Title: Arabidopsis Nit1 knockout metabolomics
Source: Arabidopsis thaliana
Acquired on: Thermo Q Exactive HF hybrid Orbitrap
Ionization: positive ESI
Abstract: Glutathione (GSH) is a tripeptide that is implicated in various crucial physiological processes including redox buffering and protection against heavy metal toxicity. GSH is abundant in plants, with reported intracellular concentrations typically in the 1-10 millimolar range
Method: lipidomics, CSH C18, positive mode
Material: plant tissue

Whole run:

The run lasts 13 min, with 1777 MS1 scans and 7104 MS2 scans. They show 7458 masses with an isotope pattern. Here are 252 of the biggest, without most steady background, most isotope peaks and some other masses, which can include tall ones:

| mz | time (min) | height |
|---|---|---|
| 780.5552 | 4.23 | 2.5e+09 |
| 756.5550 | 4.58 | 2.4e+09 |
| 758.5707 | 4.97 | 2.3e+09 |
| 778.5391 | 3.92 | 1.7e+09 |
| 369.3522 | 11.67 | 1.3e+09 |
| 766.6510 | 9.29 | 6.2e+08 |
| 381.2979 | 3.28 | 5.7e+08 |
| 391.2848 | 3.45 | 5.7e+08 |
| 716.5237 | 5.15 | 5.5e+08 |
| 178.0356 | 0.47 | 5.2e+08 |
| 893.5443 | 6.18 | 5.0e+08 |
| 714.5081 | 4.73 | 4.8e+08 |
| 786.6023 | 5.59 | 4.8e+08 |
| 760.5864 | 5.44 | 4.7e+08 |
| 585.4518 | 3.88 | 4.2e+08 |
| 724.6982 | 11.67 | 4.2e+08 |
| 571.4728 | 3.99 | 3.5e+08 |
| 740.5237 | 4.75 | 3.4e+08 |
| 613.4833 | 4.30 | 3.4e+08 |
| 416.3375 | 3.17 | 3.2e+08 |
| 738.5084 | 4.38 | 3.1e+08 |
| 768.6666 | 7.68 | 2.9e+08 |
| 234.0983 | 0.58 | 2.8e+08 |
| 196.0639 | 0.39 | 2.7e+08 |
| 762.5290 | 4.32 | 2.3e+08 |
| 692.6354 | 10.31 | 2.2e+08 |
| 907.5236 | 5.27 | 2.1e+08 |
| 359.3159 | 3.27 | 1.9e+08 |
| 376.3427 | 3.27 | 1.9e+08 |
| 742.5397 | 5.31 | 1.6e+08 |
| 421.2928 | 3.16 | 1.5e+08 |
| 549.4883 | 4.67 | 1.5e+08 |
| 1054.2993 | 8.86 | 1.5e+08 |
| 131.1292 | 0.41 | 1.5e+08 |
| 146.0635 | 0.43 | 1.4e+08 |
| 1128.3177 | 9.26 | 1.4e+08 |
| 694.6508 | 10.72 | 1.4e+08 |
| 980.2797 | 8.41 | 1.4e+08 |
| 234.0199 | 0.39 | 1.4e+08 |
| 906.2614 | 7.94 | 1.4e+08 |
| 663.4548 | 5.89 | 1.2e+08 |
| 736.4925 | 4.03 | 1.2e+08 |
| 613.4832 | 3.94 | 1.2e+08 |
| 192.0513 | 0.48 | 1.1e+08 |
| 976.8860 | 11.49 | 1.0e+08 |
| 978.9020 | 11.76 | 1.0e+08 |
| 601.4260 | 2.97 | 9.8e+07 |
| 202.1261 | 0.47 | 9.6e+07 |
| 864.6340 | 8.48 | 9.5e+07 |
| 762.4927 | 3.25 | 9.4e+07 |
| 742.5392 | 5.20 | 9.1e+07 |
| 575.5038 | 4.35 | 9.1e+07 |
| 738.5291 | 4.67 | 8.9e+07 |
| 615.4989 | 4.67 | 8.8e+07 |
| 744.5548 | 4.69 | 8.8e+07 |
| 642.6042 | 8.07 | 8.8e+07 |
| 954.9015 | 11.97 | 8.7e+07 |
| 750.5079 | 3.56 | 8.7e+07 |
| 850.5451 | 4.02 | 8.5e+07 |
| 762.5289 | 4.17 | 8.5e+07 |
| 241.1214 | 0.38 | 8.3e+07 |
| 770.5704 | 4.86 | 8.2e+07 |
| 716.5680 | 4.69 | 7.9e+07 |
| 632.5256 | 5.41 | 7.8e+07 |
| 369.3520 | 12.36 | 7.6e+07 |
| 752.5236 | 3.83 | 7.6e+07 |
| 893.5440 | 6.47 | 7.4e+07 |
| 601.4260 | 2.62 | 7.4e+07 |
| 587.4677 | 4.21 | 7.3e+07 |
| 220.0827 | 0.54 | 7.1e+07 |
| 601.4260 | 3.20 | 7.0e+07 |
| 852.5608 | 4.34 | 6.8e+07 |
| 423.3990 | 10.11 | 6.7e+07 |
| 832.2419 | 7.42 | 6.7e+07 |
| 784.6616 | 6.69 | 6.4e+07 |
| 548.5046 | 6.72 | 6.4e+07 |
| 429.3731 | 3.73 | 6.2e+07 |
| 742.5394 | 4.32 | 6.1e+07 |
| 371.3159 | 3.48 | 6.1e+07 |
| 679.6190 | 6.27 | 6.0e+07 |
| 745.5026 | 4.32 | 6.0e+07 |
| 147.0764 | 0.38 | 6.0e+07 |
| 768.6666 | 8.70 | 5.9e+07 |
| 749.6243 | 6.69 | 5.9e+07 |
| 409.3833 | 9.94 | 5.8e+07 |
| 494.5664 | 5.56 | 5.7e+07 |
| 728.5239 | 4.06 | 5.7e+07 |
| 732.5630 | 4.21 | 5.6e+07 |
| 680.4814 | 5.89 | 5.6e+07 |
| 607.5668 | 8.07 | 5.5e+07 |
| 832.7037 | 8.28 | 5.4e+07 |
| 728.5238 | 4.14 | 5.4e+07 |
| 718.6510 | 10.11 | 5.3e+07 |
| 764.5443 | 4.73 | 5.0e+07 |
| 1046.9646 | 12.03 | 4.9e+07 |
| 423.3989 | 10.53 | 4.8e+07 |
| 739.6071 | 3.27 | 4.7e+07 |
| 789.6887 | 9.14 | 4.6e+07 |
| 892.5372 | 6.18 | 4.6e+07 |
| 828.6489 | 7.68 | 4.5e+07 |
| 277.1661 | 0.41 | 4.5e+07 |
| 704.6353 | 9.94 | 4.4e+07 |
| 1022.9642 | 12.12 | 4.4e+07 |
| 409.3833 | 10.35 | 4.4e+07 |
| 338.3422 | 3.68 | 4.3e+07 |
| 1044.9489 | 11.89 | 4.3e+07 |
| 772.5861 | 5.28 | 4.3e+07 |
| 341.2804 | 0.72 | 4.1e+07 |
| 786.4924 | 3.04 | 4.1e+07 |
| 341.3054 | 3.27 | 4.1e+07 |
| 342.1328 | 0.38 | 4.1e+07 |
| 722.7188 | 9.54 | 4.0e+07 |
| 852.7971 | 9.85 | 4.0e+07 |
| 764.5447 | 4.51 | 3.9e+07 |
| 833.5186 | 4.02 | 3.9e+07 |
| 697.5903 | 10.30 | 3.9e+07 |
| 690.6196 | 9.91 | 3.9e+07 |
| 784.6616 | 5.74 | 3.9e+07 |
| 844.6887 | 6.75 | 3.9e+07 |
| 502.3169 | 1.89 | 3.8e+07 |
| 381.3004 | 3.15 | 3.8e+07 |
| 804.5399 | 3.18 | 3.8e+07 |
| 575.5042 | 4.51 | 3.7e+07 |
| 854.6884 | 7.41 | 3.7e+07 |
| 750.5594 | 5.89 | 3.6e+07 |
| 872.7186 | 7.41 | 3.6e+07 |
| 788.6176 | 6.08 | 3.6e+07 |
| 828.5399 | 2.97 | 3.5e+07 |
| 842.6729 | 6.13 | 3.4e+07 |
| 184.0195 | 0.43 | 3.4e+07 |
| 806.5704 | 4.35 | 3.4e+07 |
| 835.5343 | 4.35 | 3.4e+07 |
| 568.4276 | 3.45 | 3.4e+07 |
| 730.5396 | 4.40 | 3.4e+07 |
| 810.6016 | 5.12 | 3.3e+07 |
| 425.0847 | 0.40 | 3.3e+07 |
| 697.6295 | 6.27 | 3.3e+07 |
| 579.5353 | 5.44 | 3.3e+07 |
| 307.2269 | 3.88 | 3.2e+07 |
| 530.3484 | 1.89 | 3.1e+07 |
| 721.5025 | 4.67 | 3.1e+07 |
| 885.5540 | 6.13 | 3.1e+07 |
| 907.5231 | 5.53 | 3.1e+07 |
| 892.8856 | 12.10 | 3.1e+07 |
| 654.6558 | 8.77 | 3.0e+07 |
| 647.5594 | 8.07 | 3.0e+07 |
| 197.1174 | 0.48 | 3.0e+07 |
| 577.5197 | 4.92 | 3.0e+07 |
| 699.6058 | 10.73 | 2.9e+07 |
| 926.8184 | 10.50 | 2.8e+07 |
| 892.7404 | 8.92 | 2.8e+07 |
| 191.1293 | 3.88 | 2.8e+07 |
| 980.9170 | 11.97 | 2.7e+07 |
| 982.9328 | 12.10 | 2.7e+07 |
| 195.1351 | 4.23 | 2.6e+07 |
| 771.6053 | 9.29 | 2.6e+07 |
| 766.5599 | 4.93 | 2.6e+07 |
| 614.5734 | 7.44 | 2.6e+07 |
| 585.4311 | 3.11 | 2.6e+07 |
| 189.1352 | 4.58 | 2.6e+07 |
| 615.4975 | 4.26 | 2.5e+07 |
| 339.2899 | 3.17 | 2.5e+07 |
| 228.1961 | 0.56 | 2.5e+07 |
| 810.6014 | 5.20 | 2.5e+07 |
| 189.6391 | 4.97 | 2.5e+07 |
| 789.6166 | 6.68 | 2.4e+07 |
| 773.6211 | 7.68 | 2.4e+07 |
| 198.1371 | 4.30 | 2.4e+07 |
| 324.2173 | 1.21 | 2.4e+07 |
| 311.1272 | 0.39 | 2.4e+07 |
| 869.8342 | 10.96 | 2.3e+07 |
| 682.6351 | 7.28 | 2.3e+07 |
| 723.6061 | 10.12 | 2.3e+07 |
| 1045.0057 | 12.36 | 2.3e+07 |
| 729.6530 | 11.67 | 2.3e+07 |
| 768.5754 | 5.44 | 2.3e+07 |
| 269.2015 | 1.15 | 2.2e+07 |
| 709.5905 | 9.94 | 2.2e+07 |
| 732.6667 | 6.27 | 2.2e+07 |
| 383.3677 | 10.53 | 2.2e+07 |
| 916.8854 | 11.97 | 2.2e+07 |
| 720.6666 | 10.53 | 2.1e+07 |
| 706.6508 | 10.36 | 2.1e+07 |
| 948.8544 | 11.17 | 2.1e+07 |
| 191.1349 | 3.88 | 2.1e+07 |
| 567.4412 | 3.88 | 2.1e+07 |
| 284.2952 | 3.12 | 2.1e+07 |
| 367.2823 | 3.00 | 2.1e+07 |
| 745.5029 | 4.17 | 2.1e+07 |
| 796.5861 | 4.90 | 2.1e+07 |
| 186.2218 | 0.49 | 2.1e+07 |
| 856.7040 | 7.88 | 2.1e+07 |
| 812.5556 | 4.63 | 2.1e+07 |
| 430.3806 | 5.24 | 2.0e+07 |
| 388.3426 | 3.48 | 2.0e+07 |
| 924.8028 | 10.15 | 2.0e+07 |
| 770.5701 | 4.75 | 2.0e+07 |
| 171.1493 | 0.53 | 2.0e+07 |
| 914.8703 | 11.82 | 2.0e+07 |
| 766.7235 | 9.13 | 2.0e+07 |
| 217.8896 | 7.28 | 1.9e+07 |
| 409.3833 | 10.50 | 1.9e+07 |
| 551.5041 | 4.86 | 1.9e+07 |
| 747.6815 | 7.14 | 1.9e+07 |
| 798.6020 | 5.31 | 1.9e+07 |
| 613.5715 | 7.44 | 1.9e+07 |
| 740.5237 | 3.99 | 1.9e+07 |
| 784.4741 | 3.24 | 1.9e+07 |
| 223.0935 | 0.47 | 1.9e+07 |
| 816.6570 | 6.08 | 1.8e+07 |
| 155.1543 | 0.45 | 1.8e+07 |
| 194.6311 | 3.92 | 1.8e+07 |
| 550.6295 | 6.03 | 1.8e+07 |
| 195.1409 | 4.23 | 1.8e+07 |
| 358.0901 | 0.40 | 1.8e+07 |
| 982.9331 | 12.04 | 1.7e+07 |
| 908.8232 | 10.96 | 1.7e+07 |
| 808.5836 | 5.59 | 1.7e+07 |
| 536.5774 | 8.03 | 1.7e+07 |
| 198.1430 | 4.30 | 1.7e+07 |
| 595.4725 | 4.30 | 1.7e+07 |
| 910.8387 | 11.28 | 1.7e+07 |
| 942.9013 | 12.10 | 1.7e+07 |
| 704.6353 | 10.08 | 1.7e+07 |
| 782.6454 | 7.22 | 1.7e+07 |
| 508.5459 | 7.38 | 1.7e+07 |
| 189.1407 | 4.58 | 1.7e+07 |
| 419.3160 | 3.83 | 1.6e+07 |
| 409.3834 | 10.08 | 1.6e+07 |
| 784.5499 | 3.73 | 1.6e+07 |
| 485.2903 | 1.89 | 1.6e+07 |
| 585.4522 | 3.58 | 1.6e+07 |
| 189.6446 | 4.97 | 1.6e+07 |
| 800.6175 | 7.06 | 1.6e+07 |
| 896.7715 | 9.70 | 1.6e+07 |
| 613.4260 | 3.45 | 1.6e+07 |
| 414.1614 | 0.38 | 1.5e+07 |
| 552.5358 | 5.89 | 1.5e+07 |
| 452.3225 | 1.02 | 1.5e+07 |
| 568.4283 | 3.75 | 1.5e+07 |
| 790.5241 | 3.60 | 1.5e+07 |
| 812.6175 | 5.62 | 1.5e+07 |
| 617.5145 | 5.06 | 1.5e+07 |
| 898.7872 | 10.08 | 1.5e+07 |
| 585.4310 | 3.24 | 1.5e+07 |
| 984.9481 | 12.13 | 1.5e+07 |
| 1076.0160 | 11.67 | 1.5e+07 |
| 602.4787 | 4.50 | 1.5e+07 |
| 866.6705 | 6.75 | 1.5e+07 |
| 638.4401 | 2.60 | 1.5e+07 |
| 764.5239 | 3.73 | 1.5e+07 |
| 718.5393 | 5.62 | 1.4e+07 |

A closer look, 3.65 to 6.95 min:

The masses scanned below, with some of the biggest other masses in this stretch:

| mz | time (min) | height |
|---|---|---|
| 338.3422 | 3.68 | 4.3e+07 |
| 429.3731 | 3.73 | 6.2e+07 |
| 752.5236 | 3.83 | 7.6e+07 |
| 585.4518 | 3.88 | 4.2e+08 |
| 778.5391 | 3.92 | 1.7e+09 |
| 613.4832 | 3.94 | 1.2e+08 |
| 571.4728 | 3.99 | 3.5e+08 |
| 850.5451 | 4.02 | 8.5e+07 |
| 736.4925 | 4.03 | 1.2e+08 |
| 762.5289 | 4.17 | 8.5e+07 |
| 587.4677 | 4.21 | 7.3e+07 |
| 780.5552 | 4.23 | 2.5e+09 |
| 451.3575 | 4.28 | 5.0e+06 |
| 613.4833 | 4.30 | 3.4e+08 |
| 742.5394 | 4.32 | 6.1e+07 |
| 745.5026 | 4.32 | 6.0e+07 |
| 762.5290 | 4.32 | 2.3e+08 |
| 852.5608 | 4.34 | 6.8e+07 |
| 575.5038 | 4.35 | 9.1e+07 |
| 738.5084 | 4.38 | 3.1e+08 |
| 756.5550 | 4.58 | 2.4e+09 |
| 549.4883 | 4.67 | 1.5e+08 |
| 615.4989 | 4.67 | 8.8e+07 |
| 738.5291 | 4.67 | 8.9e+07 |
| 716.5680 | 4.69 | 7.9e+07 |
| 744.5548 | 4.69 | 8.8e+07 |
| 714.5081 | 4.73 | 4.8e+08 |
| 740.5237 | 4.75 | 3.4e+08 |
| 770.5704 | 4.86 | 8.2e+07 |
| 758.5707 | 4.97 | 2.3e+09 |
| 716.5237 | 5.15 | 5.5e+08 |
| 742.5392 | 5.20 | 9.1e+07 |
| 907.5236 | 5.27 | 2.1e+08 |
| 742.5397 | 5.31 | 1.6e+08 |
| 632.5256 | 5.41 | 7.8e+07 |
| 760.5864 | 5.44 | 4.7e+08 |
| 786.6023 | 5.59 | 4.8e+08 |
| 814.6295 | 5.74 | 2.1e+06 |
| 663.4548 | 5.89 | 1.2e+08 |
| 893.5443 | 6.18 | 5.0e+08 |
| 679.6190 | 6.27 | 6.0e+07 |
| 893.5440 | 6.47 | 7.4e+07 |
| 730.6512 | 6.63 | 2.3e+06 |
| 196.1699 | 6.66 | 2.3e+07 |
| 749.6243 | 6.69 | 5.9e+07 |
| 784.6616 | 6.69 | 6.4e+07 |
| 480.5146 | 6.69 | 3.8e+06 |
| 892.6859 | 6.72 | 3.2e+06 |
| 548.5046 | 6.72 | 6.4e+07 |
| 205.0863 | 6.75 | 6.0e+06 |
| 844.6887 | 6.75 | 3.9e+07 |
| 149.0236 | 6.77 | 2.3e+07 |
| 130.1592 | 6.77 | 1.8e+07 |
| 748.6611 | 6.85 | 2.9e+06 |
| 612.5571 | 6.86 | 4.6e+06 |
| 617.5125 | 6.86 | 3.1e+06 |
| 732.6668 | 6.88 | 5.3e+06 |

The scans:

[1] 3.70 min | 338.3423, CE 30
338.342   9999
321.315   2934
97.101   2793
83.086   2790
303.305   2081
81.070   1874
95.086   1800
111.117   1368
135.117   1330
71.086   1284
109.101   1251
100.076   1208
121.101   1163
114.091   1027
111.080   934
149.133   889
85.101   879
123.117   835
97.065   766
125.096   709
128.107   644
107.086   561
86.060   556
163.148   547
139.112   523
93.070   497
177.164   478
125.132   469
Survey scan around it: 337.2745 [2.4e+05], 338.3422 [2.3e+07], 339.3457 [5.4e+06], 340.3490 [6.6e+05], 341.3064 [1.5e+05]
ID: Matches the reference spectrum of FA 22:1 amide: C22H43NO, ion [M+H]+. Class: fatty acid amide.

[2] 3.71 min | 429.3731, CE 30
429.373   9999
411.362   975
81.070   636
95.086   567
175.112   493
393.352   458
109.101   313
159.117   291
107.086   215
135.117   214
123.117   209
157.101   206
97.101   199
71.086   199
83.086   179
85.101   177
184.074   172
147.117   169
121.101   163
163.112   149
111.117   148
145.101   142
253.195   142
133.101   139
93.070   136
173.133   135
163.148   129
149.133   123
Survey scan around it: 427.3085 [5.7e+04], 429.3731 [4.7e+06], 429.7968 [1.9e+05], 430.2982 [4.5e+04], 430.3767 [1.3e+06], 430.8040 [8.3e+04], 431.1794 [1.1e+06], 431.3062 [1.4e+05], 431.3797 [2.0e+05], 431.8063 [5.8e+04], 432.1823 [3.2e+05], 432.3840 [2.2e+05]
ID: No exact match. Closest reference: 7-Oxocholesterol, CC(C)CCCC(C)C1CCC2C3C(=O)C=C4CC(O)CCC4(C)C3CCC12C ([M+H]+ 401.3414), shifted by +28.0313 (+C2H4). Ion C29H49O2+, neutral C29H48O2. The link is tentative.

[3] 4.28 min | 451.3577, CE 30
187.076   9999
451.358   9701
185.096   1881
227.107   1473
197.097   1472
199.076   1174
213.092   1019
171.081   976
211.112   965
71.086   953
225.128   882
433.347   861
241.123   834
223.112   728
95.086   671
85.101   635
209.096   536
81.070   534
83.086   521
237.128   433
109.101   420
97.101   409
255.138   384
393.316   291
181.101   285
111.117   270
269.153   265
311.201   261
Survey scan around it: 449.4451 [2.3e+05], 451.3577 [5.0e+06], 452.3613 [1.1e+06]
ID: Tentatively Phylloquinone, CC(=CCC1=C(C)C(=O)c2ccccc2C1=O)CCCC(C)CCCC(C)CCCC(C)C or a related isomer (C31H46O2, [M+H]+). Likely class: Prenol lipids.
Ranked candidates:
Phylloquinone, CC(=CCC1=C(C)C(=O)c2ccccc2C1=O)CCCC(C)CCCC(C)CCCC(C)C as [M+H]+, p=24%
Cc1c2c(c3ccccc3c1O)OC(C)(CCCC(C)CCCC(C)CCCC(C)C)C=C2 as [M+H]+, p=12%
2-Hydroxy-vitamin K, CC(=CCC1C(=O)c2ccccc2C(=O)C1(C)O)CCCC(C)CCCC(C)CCCC(C)C as [M+H-H2O]+, p=4%
3-hydroxy-2-methyl-3-phytyl-2,3-dihydro-1,4-naphthoquinone, CC(=CCC1(O)C(=O)c2ccccc2C(=O)C1C)CCCC(C)CCCC(C)CCCC(C)C as [M+H-H2O]+, p=3%
none of these, p=57%

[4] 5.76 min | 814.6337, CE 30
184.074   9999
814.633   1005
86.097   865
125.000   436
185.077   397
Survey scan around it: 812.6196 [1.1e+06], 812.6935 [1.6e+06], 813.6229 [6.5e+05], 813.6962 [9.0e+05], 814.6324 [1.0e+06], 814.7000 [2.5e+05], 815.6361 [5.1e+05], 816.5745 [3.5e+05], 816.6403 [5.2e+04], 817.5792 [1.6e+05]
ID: Assigned ions: 184.074 C5H15NO4P+, 125.000 C2H6O4P+, 86.097 C5H12N+. PC 38:2, C46H88NO8P, [M+H]+; phosphatidylcholine by its class-specific fragments.

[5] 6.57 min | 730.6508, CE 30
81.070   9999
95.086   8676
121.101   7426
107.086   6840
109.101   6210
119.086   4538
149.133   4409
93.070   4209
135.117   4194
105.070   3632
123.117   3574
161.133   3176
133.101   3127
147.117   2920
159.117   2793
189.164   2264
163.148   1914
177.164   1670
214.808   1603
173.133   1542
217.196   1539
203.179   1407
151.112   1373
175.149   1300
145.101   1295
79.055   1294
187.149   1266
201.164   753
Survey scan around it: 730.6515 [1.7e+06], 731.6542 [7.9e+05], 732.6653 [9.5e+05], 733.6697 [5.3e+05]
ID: Likely formula C50H80O2 ([M+NH4]+, ion C50H84NO2+). Likely class: Prenol lipids.

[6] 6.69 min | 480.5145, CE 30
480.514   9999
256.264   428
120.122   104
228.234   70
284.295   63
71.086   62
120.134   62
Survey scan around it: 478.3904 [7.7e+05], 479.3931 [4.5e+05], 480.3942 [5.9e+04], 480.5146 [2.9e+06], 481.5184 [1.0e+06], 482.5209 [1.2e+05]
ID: Likely formula C32H65NO ([M+H]+, ion C32H66NO+). Likely class: Fatty Acyls.
Ranked candidates for C32H65NO [M+H]+:
N-hexadecylhexadecanamide, CCCCCCCCCCCCCCCCNC(=O)CCCCCCCCCCCCCCC, p=43%
N-octadecyltetradecanamide, CCCCCCCCCCCCCCCCCCNC(=O)CCCCCCCCCCCCC, p=18%
none of these, p=39%

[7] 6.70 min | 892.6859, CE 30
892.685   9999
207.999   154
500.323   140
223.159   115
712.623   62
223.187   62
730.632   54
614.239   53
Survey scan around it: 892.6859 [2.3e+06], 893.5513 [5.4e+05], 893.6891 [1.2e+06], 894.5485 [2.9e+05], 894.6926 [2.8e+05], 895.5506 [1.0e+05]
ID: Likely formula C50H95NO10 ([M+Na]+, ion C50H95NNaO10+).

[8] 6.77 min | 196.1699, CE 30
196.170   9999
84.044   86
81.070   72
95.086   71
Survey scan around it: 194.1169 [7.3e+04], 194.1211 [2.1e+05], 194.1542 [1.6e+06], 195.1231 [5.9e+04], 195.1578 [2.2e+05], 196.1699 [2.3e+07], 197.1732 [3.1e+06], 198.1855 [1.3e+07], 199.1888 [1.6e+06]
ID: The ion is C12H22NO+.

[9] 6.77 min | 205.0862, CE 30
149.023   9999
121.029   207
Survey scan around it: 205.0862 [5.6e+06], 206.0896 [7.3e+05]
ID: The ion is C12H13O3+. Possibly formed in the source.

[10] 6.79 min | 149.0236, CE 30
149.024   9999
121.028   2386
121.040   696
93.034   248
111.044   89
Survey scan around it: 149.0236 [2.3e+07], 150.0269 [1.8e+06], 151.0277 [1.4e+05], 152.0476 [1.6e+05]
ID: The ion is C8H5O3+.

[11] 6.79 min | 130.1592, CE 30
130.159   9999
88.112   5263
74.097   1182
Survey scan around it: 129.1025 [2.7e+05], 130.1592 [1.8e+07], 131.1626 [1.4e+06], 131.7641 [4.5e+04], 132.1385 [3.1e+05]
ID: The ion is C8H20N+. Likely class: Organonitrogen compounds.

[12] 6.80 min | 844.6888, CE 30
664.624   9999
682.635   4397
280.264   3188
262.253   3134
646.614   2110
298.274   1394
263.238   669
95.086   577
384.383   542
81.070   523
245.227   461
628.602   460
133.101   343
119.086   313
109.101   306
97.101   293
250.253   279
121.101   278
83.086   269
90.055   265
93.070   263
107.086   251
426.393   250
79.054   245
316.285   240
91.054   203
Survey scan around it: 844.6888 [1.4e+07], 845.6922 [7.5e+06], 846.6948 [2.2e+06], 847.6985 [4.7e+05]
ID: Likely formula C48H93NO10 ([M+H]+, ion C48H94NO10+). Likely class: Sphingolipids.

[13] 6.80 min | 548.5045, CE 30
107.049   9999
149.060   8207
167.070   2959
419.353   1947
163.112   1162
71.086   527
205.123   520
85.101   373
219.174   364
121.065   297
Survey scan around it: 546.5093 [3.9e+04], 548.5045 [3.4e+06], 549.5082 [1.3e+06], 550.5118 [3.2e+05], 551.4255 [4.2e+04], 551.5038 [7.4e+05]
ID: Fragment formulas: 419.353 C27H47O3+, 167.070 C9H11O3+, 163.112 C11H15O+, 149.060 C9H9O2+, 107.049 C7H7O+, 71.086 C5H11+. The ion is C35H66NO3+. Likely class: Fatty Acyls.

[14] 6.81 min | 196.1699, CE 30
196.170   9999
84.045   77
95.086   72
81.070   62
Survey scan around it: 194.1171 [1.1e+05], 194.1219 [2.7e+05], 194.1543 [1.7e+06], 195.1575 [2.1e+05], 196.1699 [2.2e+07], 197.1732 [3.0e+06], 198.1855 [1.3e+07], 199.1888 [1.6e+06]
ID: Fragment formulas: 95.086 C7H11+, 84.045 C4H6NO+, 81.070 C6H9+. The ion is C12H22NO+.

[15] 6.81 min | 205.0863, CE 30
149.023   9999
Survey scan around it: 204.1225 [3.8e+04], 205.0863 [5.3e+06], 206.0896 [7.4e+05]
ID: The ion is C12H13O3+.
Ranked candidates:
Monobutyl phthalate, CCCCOC(=O)c1ccccc1C(=O)O as [M+H-H2O]+, p=10%
4-acetyl-2-prop-2-enoxybenzaldehyde, C=CCOc1cc(C(C)=O)ccc1C=O as [M+H]+, p=3%
none of these, p=87%

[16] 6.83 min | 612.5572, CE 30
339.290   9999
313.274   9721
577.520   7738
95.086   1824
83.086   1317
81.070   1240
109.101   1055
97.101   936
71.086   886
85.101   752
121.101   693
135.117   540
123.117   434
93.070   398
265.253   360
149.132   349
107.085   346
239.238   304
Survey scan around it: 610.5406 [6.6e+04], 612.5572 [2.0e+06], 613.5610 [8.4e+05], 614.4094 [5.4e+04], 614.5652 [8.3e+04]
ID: DG 16:0_18:1, C37H70O5, [M+NH4]+; diacylglycerol by its class-specific fragments. Chain lengths come from the fragments; sn-positions and double-bond positions are open.

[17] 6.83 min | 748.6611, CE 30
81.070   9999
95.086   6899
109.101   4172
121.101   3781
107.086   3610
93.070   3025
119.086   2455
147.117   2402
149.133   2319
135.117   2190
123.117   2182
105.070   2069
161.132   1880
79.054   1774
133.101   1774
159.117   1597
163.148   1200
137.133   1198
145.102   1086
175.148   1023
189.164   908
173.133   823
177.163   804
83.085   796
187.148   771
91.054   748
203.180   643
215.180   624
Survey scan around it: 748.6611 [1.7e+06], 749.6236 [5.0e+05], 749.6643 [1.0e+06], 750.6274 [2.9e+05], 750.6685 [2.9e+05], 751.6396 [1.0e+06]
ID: Ion formula probably C50H86NO3+.

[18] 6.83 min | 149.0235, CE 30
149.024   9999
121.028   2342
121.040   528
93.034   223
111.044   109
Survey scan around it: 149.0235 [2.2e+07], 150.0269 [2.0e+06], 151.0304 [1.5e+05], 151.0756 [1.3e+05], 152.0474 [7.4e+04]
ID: The ion is C8H5O3+.

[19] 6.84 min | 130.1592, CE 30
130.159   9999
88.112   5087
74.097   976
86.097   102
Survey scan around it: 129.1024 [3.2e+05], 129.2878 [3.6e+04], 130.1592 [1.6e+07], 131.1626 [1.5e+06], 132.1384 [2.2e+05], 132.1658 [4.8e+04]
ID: The ion is C8H20N+. Likely class: Organonitrogen compounds.

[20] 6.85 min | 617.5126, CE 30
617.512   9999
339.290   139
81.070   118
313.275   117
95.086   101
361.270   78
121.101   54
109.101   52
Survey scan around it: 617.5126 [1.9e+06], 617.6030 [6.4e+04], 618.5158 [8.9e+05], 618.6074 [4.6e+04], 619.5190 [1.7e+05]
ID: Comes out with scan 16, and together they fit one molecule, C37H70O5, as [M+NH4]+ there and [M+Na]+ here. The ion is then C37H70NaO5+.

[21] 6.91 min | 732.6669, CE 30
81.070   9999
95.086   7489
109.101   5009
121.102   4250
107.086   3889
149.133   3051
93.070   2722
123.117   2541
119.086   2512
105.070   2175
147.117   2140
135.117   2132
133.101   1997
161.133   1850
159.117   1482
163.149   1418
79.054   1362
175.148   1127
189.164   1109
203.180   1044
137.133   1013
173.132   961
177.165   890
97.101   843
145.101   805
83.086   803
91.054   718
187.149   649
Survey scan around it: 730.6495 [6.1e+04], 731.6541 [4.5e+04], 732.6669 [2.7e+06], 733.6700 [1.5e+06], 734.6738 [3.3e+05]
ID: Assigned product ions: 109.101 C8H13+, 95.086 C7H11+, 81.070 C6H9+. Likely formula C50H82O2 ([M+NH4]+, ion C50H86NO2+). Likely class: Prenol lipids.

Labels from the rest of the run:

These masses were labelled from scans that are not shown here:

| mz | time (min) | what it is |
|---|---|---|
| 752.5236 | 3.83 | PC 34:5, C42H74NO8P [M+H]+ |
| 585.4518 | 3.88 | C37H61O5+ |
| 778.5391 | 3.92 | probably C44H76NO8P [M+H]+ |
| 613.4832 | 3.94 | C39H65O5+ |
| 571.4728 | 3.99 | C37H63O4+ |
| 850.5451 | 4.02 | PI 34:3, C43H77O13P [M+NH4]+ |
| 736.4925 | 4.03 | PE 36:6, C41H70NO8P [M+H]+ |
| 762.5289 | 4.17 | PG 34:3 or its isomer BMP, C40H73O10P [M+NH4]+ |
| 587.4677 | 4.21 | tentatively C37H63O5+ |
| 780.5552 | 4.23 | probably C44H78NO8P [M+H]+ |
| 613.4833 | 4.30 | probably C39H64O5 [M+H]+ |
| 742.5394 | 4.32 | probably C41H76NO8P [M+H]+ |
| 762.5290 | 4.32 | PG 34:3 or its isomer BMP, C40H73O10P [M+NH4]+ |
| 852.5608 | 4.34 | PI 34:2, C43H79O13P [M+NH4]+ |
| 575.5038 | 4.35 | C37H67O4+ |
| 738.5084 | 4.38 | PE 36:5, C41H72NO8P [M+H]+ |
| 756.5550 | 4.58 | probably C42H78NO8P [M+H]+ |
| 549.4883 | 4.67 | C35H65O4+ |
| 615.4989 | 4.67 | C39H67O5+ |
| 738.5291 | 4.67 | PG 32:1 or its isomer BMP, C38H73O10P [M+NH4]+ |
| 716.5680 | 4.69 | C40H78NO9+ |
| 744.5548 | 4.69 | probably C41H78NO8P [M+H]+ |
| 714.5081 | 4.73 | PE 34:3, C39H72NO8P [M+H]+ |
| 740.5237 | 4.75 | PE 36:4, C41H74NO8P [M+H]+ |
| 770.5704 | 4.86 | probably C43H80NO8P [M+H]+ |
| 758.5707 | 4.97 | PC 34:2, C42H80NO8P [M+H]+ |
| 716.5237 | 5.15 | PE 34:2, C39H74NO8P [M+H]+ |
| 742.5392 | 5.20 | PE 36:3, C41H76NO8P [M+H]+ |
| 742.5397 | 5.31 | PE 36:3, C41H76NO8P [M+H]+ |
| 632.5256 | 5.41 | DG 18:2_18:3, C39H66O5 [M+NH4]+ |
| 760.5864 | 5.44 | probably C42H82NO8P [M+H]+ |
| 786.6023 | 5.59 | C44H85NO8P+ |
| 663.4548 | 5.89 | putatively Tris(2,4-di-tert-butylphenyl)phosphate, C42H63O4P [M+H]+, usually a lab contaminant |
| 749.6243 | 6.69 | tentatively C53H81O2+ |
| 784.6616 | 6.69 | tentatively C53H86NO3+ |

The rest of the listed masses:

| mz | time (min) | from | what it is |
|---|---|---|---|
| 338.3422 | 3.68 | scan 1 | putatively FA 22:1 amide, C22H43NO [M+H]+, usually a lab contaminant |
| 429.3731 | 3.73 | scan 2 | probably C29H48O2 [M+H]+ |
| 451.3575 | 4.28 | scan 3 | tentatively Phylloquinone or an isomer, C31H46O2 [M+H]+ |
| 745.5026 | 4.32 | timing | probably [M+H]+ of the molecule that gives 762.5290 (PG 34:3 or its isomer BMP) |
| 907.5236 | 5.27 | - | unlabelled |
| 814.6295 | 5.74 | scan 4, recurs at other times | PC 38:2, C46H88NO8P [M+H]+ (perhaps background, or a peak's tail) |
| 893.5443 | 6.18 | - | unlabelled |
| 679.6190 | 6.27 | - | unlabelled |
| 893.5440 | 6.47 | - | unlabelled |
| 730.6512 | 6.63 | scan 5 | probably C50H80O2 [M+NH4]+ |
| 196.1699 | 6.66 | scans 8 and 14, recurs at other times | C12H22NO+ (perhaps background, or a peak's tail) |
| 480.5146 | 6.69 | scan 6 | probably C32H65NO [M+H]+ |
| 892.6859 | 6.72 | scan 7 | probably C50H95NO10 [M+Na]+ |
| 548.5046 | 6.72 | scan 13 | C35H66NO3+ |
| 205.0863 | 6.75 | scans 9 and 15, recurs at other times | C12H13O3+ (perhaps background, or a peak's tail) |
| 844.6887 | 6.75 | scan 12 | probably C48H93NO10 [M+H]+ |
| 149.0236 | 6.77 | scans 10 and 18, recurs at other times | C8H5O3+ (perhaps background, or a peak's tail) |
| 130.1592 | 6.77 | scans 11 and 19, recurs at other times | C8H20N+ (perhaps background, or a peak's tail) |
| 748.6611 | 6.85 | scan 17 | tentatively C50H86NO3+ |
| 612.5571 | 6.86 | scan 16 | DG 16:0_18:1, C37H70O5 [M+NH4]+ |
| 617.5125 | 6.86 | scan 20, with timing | probably [M+Na]+ of the molecule that gives 612.5571 (DG 16:0_18:1) |
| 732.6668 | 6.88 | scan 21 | probably C50H82O2 [M+NH4]+ |

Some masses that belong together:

- At 4.32 min, 2 masses probably come from one molecule, PG 34:3 or its isomer BMP (C40H73O10P): 762.5290 [M+NH4]+ and 745.5026 [M+H]+.
- At 6.86 min, 2 masses probably come from one molecule, DG 16:0_18:1 (C37H70O5): 612.5571 [M+NH4]+ and 617.5125 [M+Na]+.